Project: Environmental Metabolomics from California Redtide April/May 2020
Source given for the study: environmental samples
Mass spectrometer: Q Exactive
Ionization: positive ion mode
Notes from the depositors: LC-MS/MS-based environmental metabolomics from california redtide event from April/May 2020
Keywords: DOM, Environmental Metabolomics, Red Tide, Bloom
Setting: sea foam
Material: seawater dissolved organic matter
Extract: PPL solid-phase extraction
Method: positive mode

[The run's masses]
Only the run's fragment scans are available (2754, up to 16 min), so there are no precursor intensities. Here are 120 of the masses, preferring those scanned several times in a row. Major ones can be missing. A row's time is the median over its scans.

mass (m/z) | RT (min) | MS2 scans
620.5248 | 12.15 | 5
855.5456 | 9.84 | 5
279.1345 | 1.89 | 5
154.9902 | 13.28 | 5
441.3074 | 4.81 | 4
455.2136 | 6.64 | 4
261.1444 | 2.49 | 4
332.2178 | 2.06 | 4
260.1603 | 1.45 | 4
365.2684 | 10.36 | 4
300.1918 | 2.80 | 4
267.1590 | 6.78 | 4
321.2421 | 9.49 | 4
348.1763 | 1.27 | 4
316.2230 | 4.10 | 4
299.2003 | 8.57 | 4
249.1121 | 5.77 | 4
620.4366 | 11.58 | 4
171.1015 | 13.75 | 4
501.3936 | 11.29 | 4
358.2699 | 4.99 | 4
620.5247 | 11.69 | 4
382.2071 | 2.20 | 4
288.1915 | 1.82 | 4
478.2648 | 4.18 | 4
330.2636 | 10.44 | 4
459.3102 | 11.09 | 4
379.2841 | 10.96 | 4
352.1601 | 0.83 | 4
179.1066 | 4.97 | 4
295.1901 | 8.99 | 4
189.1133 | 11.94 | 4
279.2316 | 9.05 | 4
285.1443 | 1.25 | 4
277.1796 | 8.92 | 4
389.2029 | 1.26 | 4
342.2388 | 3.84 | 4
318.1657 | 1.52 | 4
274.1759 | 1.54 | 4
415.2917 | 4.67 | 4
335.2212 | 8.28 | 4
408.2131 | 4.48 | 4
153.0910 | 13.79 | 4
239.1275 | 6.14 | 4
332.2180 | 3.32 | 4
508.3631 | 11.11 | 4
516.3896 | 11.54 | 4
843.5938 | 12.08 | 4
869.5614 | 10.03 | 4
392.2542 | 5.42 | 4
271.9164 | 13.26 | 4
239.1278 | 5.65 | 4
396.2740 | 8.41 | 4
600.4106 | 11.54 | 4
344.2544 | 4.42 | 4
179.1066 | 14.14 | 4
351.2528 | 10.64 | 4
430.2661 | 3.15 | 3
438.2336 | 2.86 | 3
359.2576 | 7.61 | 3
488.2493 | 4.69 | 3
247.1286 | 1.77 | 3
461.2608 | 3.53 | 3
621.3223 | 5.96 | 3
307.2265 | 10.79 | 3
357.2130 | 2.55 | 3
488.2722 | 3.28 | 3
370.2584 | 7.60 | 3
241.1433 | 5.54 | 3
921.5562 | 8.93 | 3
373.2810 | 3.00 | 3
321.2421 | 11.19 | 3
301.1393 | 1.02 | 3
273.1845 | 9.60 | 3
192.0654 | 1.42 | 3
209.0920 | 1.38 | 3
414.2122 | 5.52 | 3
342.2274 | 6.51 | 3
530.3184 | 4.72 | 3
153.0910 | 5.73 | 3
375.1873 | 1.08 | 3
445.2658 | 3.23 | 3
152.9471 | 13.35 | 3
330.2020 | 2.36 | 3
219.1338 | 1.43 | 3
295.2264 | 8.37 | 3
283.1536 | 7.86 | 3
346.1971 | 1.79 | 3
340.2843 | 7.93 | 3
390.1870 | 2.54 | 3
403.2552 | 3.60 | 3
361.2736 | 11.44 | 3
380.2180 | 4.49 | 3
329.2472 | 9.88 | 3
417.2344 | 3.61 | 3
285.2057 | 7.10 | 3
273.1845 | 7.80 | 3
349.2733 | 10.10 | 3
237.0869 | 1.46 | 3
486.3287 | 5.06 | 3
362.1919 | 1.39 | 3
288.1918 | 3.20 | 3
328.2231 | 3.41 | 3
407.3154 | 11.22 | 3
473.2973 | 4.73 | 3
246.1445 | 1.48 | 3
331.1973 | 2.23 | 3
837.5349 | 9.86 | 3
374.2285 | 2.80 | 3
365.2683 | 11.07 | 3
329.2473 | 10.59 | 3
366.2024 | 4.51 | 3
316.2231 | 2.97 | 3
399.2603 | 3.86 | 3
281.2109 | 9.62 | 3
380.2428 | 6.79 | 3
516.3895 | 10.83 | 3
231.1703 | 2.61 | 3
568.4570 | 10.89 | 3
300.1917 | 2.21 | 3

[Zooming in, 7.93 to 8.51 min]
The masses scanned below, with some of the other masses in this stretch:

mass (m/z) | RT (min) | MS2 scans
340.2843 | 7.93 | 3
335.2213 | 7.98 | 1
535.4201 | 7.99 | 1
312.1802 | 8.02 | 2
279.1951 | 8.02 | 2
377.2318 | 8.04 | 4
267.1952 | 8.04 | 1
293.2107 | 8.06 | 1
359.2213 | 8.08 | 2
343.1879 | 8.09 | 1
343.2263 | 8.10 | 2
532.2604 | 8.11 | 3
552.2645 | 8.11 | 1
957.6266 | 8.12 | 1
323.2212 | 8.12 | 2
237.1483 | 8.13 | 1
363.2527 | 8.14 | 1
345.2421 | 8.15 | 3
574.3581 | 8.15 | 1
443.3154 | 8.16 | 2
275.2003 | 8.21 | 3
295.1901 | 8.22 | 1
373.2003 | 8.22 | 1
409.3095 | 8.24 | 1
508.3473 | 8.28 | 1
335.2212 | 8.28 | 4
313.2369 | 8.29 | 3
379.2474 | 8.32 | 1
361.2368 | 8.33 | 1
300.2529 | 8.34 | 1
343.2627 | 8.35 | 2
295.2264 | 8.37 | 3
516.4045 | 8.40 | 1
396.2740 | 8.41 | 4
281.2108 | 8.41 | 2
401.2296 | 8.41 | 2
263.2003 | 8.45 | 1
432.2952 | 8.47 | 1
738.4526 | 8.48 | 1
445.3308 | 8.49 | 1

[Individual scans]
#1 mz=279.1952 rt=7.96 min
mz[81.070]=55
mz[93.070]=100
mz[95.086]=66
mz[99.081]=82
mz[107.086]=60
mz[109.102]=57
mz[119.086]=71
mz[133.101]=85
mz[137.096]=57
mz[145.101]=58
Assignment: The ion is C17H27O3+. Confidence 0.99.
Fragment ions:
  m/z 81.070 C6H9+ loss of C11H18O3
  m/z 93.070 C7H9+ loss of C10H18O3
  m/z 95.086 C7H11+ loss of C10H16O3
  m/z 99.081 C6H11O+ loss of C11H16O2
  m/z 107.086 C8H11+ loss of C9H16O3
  m/z 109.102 C8H13+ loss of C9H14O3
  m/z 119.086 C9H11+ loss of C8H16O3
  m/z 137.096 C9H13O+ loss of C8H14O2

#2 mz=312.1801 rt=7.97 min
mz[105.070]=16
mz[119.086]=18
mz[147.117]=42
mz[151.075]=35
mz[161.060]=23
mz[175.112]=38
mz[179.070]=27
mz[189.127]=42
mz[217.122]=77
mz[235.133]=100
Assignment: The ion is C16H26NO5+. Confidence 1.00.
Fragment ions:
  m/z 105.070 C8H9+
  m/z 119.086 C9H11+ loss of C7H15NO5
  m/z 147.117 C11H15+ loss of C5H11NO5
  m/z 151.075 C9H11O2+ loss of C7H15NO3
  m/z 161.060 C10H9O2+
  m/z 175.112 C12H15O+ loss of C4H11NO4
  m/z 179.070 C10H11O3+ loss of C6H15NO2
  m/z 189.127 C13H17O+ loss of C3H9NO4
  m/z 217.122 C14H17O2+
  m/z 235.133 C14H19O3+ loss of C2H7NO2

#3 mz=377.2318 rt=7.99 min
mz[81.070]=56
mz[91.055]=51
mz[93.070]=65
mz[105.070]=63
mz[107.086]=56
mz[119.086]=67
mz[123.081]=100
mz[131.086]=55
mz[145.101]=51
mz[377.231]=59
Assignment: C22H33O5+; most likely C22H32O5 as [M+H]+. No structure assigned. Confidence 0.75.
Fragment ions:
  m/z 81.070 C6H9+
  m/z 91.055 C7H7+
  m/z 93.070 C7H9+
  m/z 105.070 C8H9+
  m/z 107.086 C8H11+
  m/z 119.086 C9H11+
  m/z 377.231 C22H33O5+ precursor

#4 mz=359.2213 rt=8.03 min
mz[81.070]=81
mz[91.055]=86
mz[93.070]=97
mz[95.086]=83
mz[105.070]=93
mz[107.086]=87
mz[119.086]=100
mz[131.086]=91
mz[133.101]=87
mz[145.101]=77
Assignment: The ion is C22H31O4+. Confidence 1.00.
Fragment ions:
  m/z 81.070 C6H9+
  m/z 91.055 C7H7+
  m/z 93.070 C7H9+
  m/z 95.086 C7H11+
  m/z 105.070 C8H9+
  m/z 107.086 C8H11+
  m/z 119.086 C9H11+

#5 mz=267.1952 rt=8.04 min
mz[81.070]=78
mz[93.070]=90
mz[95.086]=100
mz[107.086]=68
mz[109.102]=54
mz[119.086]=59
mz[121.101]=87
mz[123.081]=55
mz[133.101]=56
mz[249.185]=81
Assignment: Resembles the [M+H-H2O]+ spectrum of FA 18:2;O3 (m/z 311.2217); the precursor differs by -C2H4O. Ion formula C16H27O3+. The formula is firmer than the structure.
Fragment ions:
  m/z 81.070 C6H9+ loss of C10H18O3
  m/z 93.070 C7H9+ loss of C9H18O3
  m/z 95.086 C7H11+ loss of C9H16O3
  m/z 107.086 C8H11+ loss of C8H16O3
  m/z 109.102 C8H13+ loss of C8H14O3
  m/z 119.086 C9H11+ loss of C7H16O3
  m/z 249.185 C16H25O2+ loss of H2O

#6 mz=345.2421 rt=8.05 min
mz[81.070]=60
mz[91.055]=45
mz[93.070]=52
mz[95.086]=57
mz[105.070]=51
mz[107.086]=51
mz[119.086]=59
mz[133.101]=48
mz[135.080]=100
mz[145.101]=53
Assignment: The ion is C22H33O3+. Confidence 1.00.
Fragment ions:
  m/z 81.070 C6H9+
  m/z 91.055 C7H7+
  m/z 93.070 C7H9+
  m/z 95.086 C7H11+
  m/z 105.070 C8H9+
  m/z 107.086 C8H11+
  m/z 119.086 C9H11+
  m/z 135.080 C9H11O+

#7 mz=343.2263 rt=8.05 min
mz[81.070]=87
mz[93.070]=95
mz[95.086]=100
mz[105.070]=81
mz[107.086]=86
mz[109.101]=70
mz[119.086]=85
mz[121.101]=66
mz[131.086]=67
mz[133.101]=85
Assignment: The ion is C22H31O3+. Confidence 1.00.
Fragment ions:
  m/z 81.070 C6H9+
  m/z 93.070 C7H9+
  m/z 95.086 C7H11+
  m/z 105.070 C8H9+
  m/z 107.086 C8H11+
  m/z 109.101 C8H13+
  m/z 119.086 C9H11+

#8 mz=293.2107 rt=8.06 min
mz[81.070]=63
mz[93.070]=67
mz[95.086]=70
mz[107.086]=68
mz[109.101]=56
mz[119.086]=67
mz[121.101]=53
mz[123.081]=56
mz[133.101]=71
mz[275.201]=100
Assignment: The ion is C18H29O3+. Confidence 1.00.
Fragment ions:
  m/z 81.070 C6H9+
  m/z 93.070 C7H9+
  m/z 95.086 C7H11+ loss of C11H18O3
  m/z 107.086 C8H11+ loss of C10H18O3
  m/z 109.101 C8H13+ loss of C10H16O3
  m/z 119.086 C9H11+ loss of C9H18O3
  m/z 275.201 C18H27O2+ loss of H2O

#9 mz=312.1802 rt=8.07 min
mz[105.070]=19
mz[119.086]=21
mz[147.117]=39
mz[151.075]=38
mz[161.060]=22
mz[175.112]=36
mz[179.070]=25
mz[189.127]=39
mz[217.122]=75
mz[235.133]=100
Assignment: C16H26NO5+; most likely C16H22O5 as [M+NH4]+. No structure assigned. Confidence 0.98.
Fragment ions:
  m/z 105.070 C8H9+
  m/z 119.086 C9H11+ loss of C7H15NO5
  m/z 147.117 C11H15+ loss of C5H11NO5
  m/z 151.075 C9H11O2+ loss of C7H15NO3
  m/z 161.060 C10H9O2+
  m/z 175.112 C12H15O+ loss of C4H11NO4
  m/z 179.070 C10H11O3+ loss of C6H15NO2
  m/z 189.127 C13H17O+ loss of C3H9NO4
  m/z 217.122 C14H17O2+
  m/z 235.133 C14H19O3+ loss of C2H7NO2

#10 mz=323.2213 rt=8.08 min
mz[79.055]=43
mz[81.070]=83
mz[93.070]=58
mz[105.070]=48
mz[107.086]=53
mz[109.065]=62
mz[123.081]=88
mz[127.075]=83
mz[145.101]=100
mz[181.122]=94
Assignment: The ion is C19H31O4+. Confidence 0.99.
Fragment ions:
  m/z 79.055 C6H7+
  m/z 81.070 C6H9+
  m/z 93.070 C7H9+
  m/z 105.070 C8H9+
  m/z 107.086 C8H11+
  m/z 109.065 C7H9O+
  m/z 127.075 C7H11O2+ loss of C12H20O2
  m/z 181.122 C11H17O2+ loss of C8H14O2

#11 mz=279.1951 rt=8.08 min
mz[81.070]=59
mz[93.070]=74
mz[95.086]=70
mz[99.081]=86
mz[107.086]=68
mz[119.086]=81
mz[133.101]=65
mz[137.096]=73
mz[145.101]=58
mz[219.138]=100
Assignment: The ion is C17H27O3+. Confidence 0.99.
Fragment ions:
  m/z 81.070 C6H9+ loss of C11H18O3
  m/z 93.070 C7H9+ loss of C10H18O3
  m/z 95.086 C7H11+ loss of C10H16O3
  m/z 99.081 C6H11O+ loss of C11H16O2
  m/z 107.086 C8H11+ loss of C9H16O3
  m/z 119.086 C9H11+ loss of C8H16O3
  m/z 137.096 C9H13O+ loss of C8H14O2
  m/z 219.138 C14H19O2+ loss of C3H8O

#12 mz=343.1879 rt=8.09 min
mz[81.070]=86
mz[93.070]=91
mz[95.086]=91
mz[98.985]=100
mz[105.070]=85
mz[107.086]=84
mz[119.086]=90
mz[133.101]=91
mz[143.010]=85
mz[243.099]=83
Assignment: Tentative composition C14H32O7P+. This scan alone may not settle the call. Confidence 0.72.
Fragment ions:
  m/z 81.070 C6H9+
  m/z 93.070 C7H9+
  m/z 95.086 C7H11+
  m/z 98.985 H4O4P+
  m/z 105.070 C8H9+
  m/z 107.086 C8H11+
  m/z 119.086 C9H11+
  m/z 143.010 C2H8O5P+
  m/z 243.099 C8H20O6P+ loss of C6H12O
Ranked candidates for C14H31O7P [M+H]+:
  bis(2-butoxyethyl) 2-hydroxyethyl phosphate, CCCCOCCOP(=O)(OCCO)OCCOCCCC 28%
  something else 72%

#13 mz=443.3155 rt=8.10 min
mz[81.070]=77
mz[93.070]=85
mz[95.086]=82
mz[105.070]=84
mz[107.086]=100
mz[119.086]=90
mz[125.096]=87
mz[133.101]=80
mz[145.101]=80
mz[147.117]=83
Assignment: The ion is C28H43O4+. Confidence 1.00.
Fragment ions:
  m/z 81.070 C6H9+
  m/z 93.070 C7H9+
  m/z 95.086 C7H11+
  m/z 105.070 C8H9+
  m/z 107.086 C8H11+
  m/z 119.086 C9H11+
  m/z 125.096 C8H13O+
  m/z 147.117 C11H15+

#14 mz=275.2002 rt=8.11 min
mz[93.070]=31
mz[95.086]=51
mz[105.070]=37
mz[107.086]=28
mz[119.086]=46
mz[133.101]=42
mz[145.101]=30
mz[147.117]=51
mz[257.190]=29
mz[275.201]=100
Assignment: The ion is C18H27O2+. Confidence 1.00. Likely class: Fatty Acyls.
Fragment ions:
  m/z 93.070 C7H9+ loss of C11H18O2
  m/z 95.086 C7H11+ loss of C11H16O2
  m/z 105.070 C8H9+ loss of C10H18O2
  m/z 107.086 C8H11+ loss of C10H16O2
  m/z 119.086 C9H11+ loss of C9H16O2
  m/z 147.117 C11H15+ loss of C7H12O2
  m/z 257.190 C18H25O+ loss of H2O
  m/z 275.201 C18H27O2+ precursor

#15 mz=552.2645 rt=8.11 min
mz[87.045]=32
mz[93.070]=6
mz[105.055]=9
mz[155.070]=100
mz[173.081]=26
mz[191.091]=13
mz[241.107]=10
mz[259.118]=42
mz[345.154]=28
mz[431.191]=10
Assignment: [M+NH4]+ of C24H38O13, probably CC(O)CC(=O)OC(C)CC(=O)OC(C)CC(=O)OC(C)CC(=O)OC(C)CC(=O)OC(C)CC(=O)O. Confidence 0.73. Likely class: Carboxylic acids and derivatives.
Fragment ions:
  m/z 87.045 C4H7O2+
  m/z 93.070 C7H9+
  m/z 105.055 C4H9O3+
  m/z 155.070 C8H11O3+
  m/z 173.081 C8H13O4+
  m/z 191.091 C8H15O5+
  m/z 241.107 C12H17O5+
  m/z 259.118 C12H19O6+
  m/z 345.154 C16H25O8+
  m/z 431.191 C20H31O10+ loss of C4H11NO3
Ranked candidates for C24H38O13 [M+NH4]+:
  CC(O)CC(=O)OC(C)CC(=O)OC(C)CC(=O)OC(C)CC(=O)OC(C)CC(=O)OC(C)CC(=O)O 73%
  something else 27%

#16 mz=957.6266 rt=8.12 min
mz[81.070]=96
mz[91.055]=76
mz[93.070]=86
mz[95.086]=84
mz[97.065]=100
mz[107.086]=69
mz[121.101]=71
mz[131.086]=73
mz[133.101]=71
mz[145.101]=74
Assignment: Low-mass fragments fit 107.086 C8H11+, 97.065 C6H9O+, 95.086 C7H11+, 93.070 C7H9+, 91.055 C7H7+, 81.070 C6H9+. Commonly read as 91.055 (benzyl or tropylium), though other structures fit. Formula: undetermined. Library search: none.

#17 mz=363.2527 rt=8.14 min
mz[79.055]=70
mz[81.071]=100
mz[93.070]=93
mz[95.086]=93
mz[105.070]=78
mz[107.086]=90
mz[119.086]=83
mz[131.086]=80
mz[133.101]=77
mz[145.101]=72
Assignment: The ion is C22H35O4+. May be an in-source fragment. Confidence 1.00.
Fragment ions:
  m/z 79.055 C6H7+
  m/z 81.071 C6H9+
  m/z 93.070 C7H9+
  m/z 95.086 C7H11+
  m/z 105.070 C8H9+
  m/z 107.086 C8H11+
  m/z 119.086 C9H11+

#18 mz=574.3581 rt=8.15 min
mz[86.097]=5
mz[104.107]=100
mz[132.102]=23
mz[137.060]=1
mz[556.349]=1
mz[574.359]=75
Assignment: Formula C29H51NO10 ([M+H]+), rings plus double bonds: 5. No structure assigned.
Fragment ions:
  m/z 86.097 C5H12N+
  m/z 104.107 C5H14NO+
  m/z 132.102 C6H14NO2+
  m/z 574.359 C29H52NO10+ precursor

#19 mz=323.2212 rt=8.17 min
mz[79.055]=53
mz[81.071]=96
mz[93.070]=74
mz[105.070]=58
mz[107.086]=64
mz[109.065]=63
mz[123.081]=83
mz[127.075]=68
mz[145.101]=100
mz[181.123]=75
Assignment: The ion is C19H31O4+. Confidence 0.99.
Fragment ions:
  m/z 79.055 C6H7+
  m/z 81.071 C6H9+
  m/z 93.070 C7H9+
  m/z 105.070 C8H9+
  m/z 107.086 C8H11+
  m/z 109.065 C7H9O+
  m/z 127.075 C7H11O2+ loss of C12H20O2
  m/z 181.123 C11H17O2+ loss of C8H14O2

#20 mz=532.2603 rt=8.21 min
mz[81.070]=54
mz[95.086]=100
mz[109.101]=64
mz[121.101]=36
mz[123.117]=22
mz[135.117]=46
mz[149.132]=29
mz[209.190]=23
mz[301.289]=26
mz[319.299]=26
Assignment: Low-mass fragments fit 149.132 C11H17+, 135.117 C10H15+, 123.117 C9H15+, 109.101 C8H13+, 95.086 C7H11+, 81.070 C6H9+. Formula: undetermined. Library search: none.

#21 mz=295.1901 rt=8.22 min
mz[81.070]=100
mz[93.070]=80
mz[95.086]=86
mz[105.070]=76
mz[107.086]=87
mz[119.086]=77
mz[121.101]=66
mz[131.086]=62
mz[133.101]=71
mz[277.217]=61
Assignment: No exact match. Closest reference: FA 18:2;O3 ([M+H-H2O]+ 311.2217), shifted by -16.0313 (-CH4). That gives C17H27O4+. The scaffold is a hypothesis.
Fragment ions:
  m/z 81.070 C6H9+
  m/z 93.070 C7H9+
  m/z 95.086 C7H11+
  m/z 105.070 C8H9+ loss of C9H18O4
  m/z 107.086 C8H11+ loss of C9H16O4
  m/z 119.086 C9H11+ loss of C8H16O4

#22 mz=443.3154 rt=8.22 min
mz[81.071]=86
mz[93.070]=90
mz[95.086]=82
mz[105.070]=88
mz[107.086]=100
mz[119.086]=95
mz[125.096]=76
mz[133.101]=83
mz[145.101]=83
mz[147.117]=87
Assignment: The ion is C28H43O4+. Confidence 1.00.
Fragment ions:
  m/z 81.071 C6H9+
  m/z 93.070 C7H9+
  m/z 95.086 C7H11+
  m/z 105.070 C8H9+
  m/z 107.086 C8H11+
  m/z 119.086 C9H11+
  m/z 125.096 C8H13O+
  m/z 147.117 C11H15+

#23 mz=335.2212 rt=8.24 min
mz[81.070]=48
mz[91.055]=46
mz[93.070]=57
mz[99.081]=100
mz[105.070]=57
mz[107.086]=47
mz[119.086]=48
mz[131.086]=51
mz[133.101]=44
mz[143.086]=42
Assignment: C20H31O4+; most likely C20H30O4 as [M+H]+. No structure assigned. Confidence 0.84.
Fragment ions:
  m/z 81.070 C6H9+
  m/z 91.055 C7H7+
  m/z 93.070 C7H9+
  m/z 99.081 C6H11O+
  m/z 105.070 C8H9+
  m/z 107.086 C8H11+
  m/z 119.086 C9H11+
  m/z 143.086 C11H11+ loss of C9H20O4

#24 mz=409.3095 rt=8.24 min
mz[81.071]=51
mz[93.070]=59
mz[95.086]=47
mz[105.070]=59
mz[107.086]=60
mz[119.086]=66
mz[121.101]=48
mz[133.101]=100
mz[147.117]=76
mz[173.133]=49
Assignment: The ion is C28H41O2+. Confidence 0.99.
Fragment ions:
  m/z 81.071 C6H9+
  m/z 93.070 C7H9+
  m/z 95.086 C7H11+
  m/z 105.070 C8H9+
  m/z 107.086 C8H11+
  m/z 119.086 C9H11+
  m/z 147.117 C11H15+
  m/z 173.133 C13H17+

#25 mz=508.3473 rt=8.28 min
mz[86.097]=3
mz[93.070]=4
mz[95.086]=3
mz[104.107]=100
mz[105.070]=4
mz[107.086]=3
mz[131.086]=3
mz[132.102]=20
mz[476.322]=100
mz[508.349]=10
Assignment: Neutral losses: CH4O to 476.322. Low-mass fragments fit 132.102 C6H14NO2+, 104.107 C5H14NO+. Commonly read as 104.107 (choline), though other structures fit. Formula candidates: C25H50NO9+, score 0.83. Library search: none.

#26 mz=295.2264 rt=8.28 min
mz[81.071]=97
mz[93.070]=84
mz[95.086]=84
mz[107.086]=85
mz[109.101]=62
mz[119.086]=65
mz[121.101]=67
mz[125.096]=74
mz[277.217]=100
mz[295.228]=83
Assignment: The ion is C18H31O3+. Confidence 1.00.
Fragment ions:
  m/z 81.071 C6H9+
  m/z 93.070 C7H9+
  m/z 95.086 C7H11+
  m/z 107.086 C8H11+ loss of C10H20O3
  m/z 109.101 C8H13+ loss of C10H18O3
  m/z 119.086 C9H11+ loss of C9H20O3
  m/z 125.096 C8H13O+ loss of C10H18O2
  m/z 277.217 C18H29O2+ loss of H2O
  m/z 295.228 C18H31O3+ precursor

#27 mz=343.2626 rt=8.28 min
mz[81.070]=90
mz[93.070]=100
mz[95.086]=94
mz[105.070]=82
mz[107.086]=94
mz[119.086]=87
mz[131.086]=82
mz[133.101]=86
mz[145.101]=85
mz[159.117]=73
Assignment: The ion is C23H35O2+. Confidence 0.99.
Fragment ions:
  m/z 81.070 C6H9+
  m/z 93.070 C7H9+
  m/z 95.086 C7H11+
  m/z 105.070 C8H9+
  m/z 107.086 C8H11+
  m/z 119.086 C9H11+
  m/z 159.117 C12H15+ loss of C11H20O2

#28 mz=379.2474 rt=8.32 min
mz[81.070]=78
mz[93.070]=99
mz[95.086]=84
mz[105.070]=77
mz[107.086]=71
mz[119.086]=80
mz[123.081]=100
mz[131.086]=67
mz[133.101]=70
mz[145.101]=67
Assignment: C22H35O5+; most likely C22H34O5 as [M+H]+. No structure assigned. Confidence 0.82.
Fragment ions:
  m/z 81.070 C6H9+
  m/z 93.070 C7H9+
  m/z 95.086 C7H11+
  m/z 105.070 C8H9+
  m/z 107.086 C8H11+
  m/z 119.086 C9H11+

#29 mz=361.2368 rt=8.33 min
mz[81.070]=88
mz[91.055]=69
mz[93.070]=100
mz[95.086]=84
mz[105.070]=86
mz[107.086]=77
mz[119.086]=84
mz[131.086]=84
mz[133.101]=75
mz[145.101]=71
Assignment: C22H33O4+; most likely C22H32O4 as [M+H]+. No structure assigned. Confidence 0.76.
Fragment ions:
  m/z 81.070 C6H9+
  m/z 91.055 C7H7+
  m/z 93.070 C7H9+
  m/z 95.086 C7H11+
  m/z 105.070 C8H9+
  m/z 107.086 C8H11+
  m/z 119.086 C9H11+

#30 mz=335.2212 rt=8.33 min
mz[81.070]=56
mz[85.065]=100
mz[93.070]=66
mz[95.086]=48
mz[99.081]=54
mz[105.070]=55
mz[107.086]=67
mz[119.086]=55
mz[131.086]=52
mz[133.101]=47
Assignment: C20H31O4+; most likely C20H30O4 as [M+H]+. No structure assigned. Confidence 0.85.
Fragment ions:
  m/z 81.070 C6H9+
  m/z 85.065 C5H9O+
  m/z 93.070 C7H9+
  m/z 95.086 C7H11+
  m/z 99.081 C6H11O+
  m/z 105.070 C8H9+
  m/z 107.086 C8H11+
  m/z 119.086 C9H11+

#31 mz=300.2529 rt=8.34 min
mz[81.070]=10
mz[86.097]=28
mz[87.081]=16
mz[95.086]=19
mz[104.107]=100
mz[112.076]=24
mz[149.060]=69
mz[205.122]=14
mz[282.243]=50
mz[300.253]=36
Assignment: C17H34NO3+; most likely C17H33NO3 as [M+H]+. No structure assigned. Confidence 0.91.
Fragment ions:
  m/z 81.070 C6H9+
  m/z 86.097 C5H12N+
  m/z 87.081 C5H11O+
  m/z 95.086 C7H11+
  m/z 104.107 C5H14NO+ loss of C12H20O2
  m/z 112.076 C6H10NO+ loss of C11H24O2
  m/z 282.243 C17H32NO2+ loss of H2O
  m/z 300.253 C17H34NO3+ precursor

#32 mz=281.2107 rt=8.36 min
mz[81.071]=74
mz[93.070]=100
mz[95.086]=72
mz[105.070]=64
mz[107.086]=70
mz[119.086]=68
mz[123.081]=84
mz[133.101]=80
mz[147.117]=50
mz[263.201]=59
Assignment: The ion is C17H29O3+. Confidence 0.99.
Fragment ions:
  m/z 81.071 C6H9+
  m/z 93.070 C7H9+ loss of C10H20O3
  m/z 95.086 C7H11+ loss of C10H18O3
  m/z 105.070 C8H9+ loss of C9H20O3
  m/z 107.086 C8H11+ loss of C9H18O3
  m/z 119.086 C9H11+ loss of C8H18O3
  m/z 147.117 C11H15+ loss of C6H14O3
  m/z 263.201 C17H27O2+ loss of H2O

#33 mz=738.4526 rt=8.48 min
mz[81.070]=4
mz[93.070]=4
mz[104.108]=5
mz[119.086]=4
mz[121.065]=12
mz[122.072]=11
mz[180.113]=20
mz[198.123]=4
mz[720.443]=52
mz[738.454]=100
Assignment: Neutral losses: H2O to 720.443. Low-mass fragments fit 122.072 C6H8N3+, 121.065 C8H9O+, 119.086 C9H11+, 104.108 C5H14NO+, 93.070 C7H9+, 81.070 C6H9+. Formula: undetermined. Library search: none.

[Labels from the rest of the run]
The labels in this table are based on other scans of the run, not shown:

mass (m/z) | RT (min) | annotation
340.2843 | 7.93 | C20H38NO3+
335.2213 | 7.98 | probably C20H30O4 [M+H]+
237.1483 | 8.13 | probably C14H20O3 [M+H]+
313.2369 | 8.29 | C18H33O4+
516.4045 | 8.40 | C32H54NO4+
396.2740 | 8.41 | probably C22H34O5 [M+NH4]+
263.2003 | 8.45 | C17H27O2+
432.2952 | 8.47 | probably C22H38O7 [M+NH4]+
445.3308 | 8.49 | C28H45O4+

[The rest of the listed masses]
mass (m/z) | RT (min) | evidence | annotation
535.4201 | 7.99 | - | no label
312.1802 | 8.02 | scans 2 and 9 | probably C16H22O5 [M+NH4]+
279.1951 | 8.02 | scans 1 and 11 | C17H27O3+
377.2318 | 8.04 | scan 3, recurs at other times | probably C22H32O5 [M+H]+ (perhaps background, or a peak's tail)
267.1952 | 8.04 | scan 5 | C16H27O3+
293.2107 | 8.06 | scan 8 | C18H29O3+
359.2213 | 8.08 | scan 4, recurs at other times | C22H31O4+ (perhaps background, or a peak's tail)
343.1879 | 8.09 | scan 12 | tentatively C14H32O7P+
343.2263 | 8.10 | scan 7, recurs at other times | C22H31O3+ (perhaps background, or a peak's tail)
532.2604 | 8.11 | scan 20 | no label
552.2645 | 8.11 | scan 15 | likely CC(O)CC(=O)OC(C)CC(=O)OC(C)CC(=O)OC(C)CC(=O)OC(C)CC(=O)OC(C)CC(=O)O, C24H38O13 [M+NH4]+, usually a lab contaminant
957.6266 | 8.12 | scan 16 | no label
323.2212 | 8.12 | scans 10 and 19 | C19H31O4+
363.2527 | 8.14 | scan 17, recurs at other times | C22H35O4+ (perhaps background, or a peak's tail)
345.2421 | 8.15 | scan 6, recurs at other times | C22H33O3+ (perhaps background, or a peak's tail)
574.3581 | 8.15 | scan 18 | probably C29H51NO10 [M+H]+
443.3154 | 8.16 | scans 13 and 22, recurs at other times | C28H43O4+ (perhaps background, or a peak's tail)
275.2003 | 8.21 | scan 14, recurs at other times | C18H27O2+ (perhaps background, or a peak's tail)
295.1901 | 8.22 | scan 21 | C17H27O4+
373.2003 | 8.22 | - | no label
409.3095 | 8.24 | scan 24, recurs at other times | C28H41O2+ (perhaps background, or a peak's tail)
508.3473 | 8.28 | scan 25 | no label
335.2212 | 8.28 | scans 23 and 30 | probably C20H30O4 [M+H]+
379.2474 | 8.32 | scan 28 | probably C22H34O5 [M+H]+
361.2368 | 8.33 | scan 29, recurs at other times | probably C22H32O4 [M+H]+ (perhaps background, or a peak's tail)
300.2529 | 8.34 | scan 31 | probably C17H33NO3 [M+H]+
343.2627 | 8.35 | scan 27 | C23H35O2+
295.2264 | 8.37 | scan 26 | C18H31O3+
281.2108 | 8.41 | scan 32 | C17H29O3+
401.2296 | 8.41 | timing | probably [M+Na]+ of the molecule that gives 396.2740 (C22H34O5)
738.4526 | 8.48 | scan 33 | no label

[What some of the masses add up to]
- At 8.41 min, 2 masses probably come from one molecule, C22H34O5: 396.2740 [M+NH4]+ and 401.2296 [M+Na]+.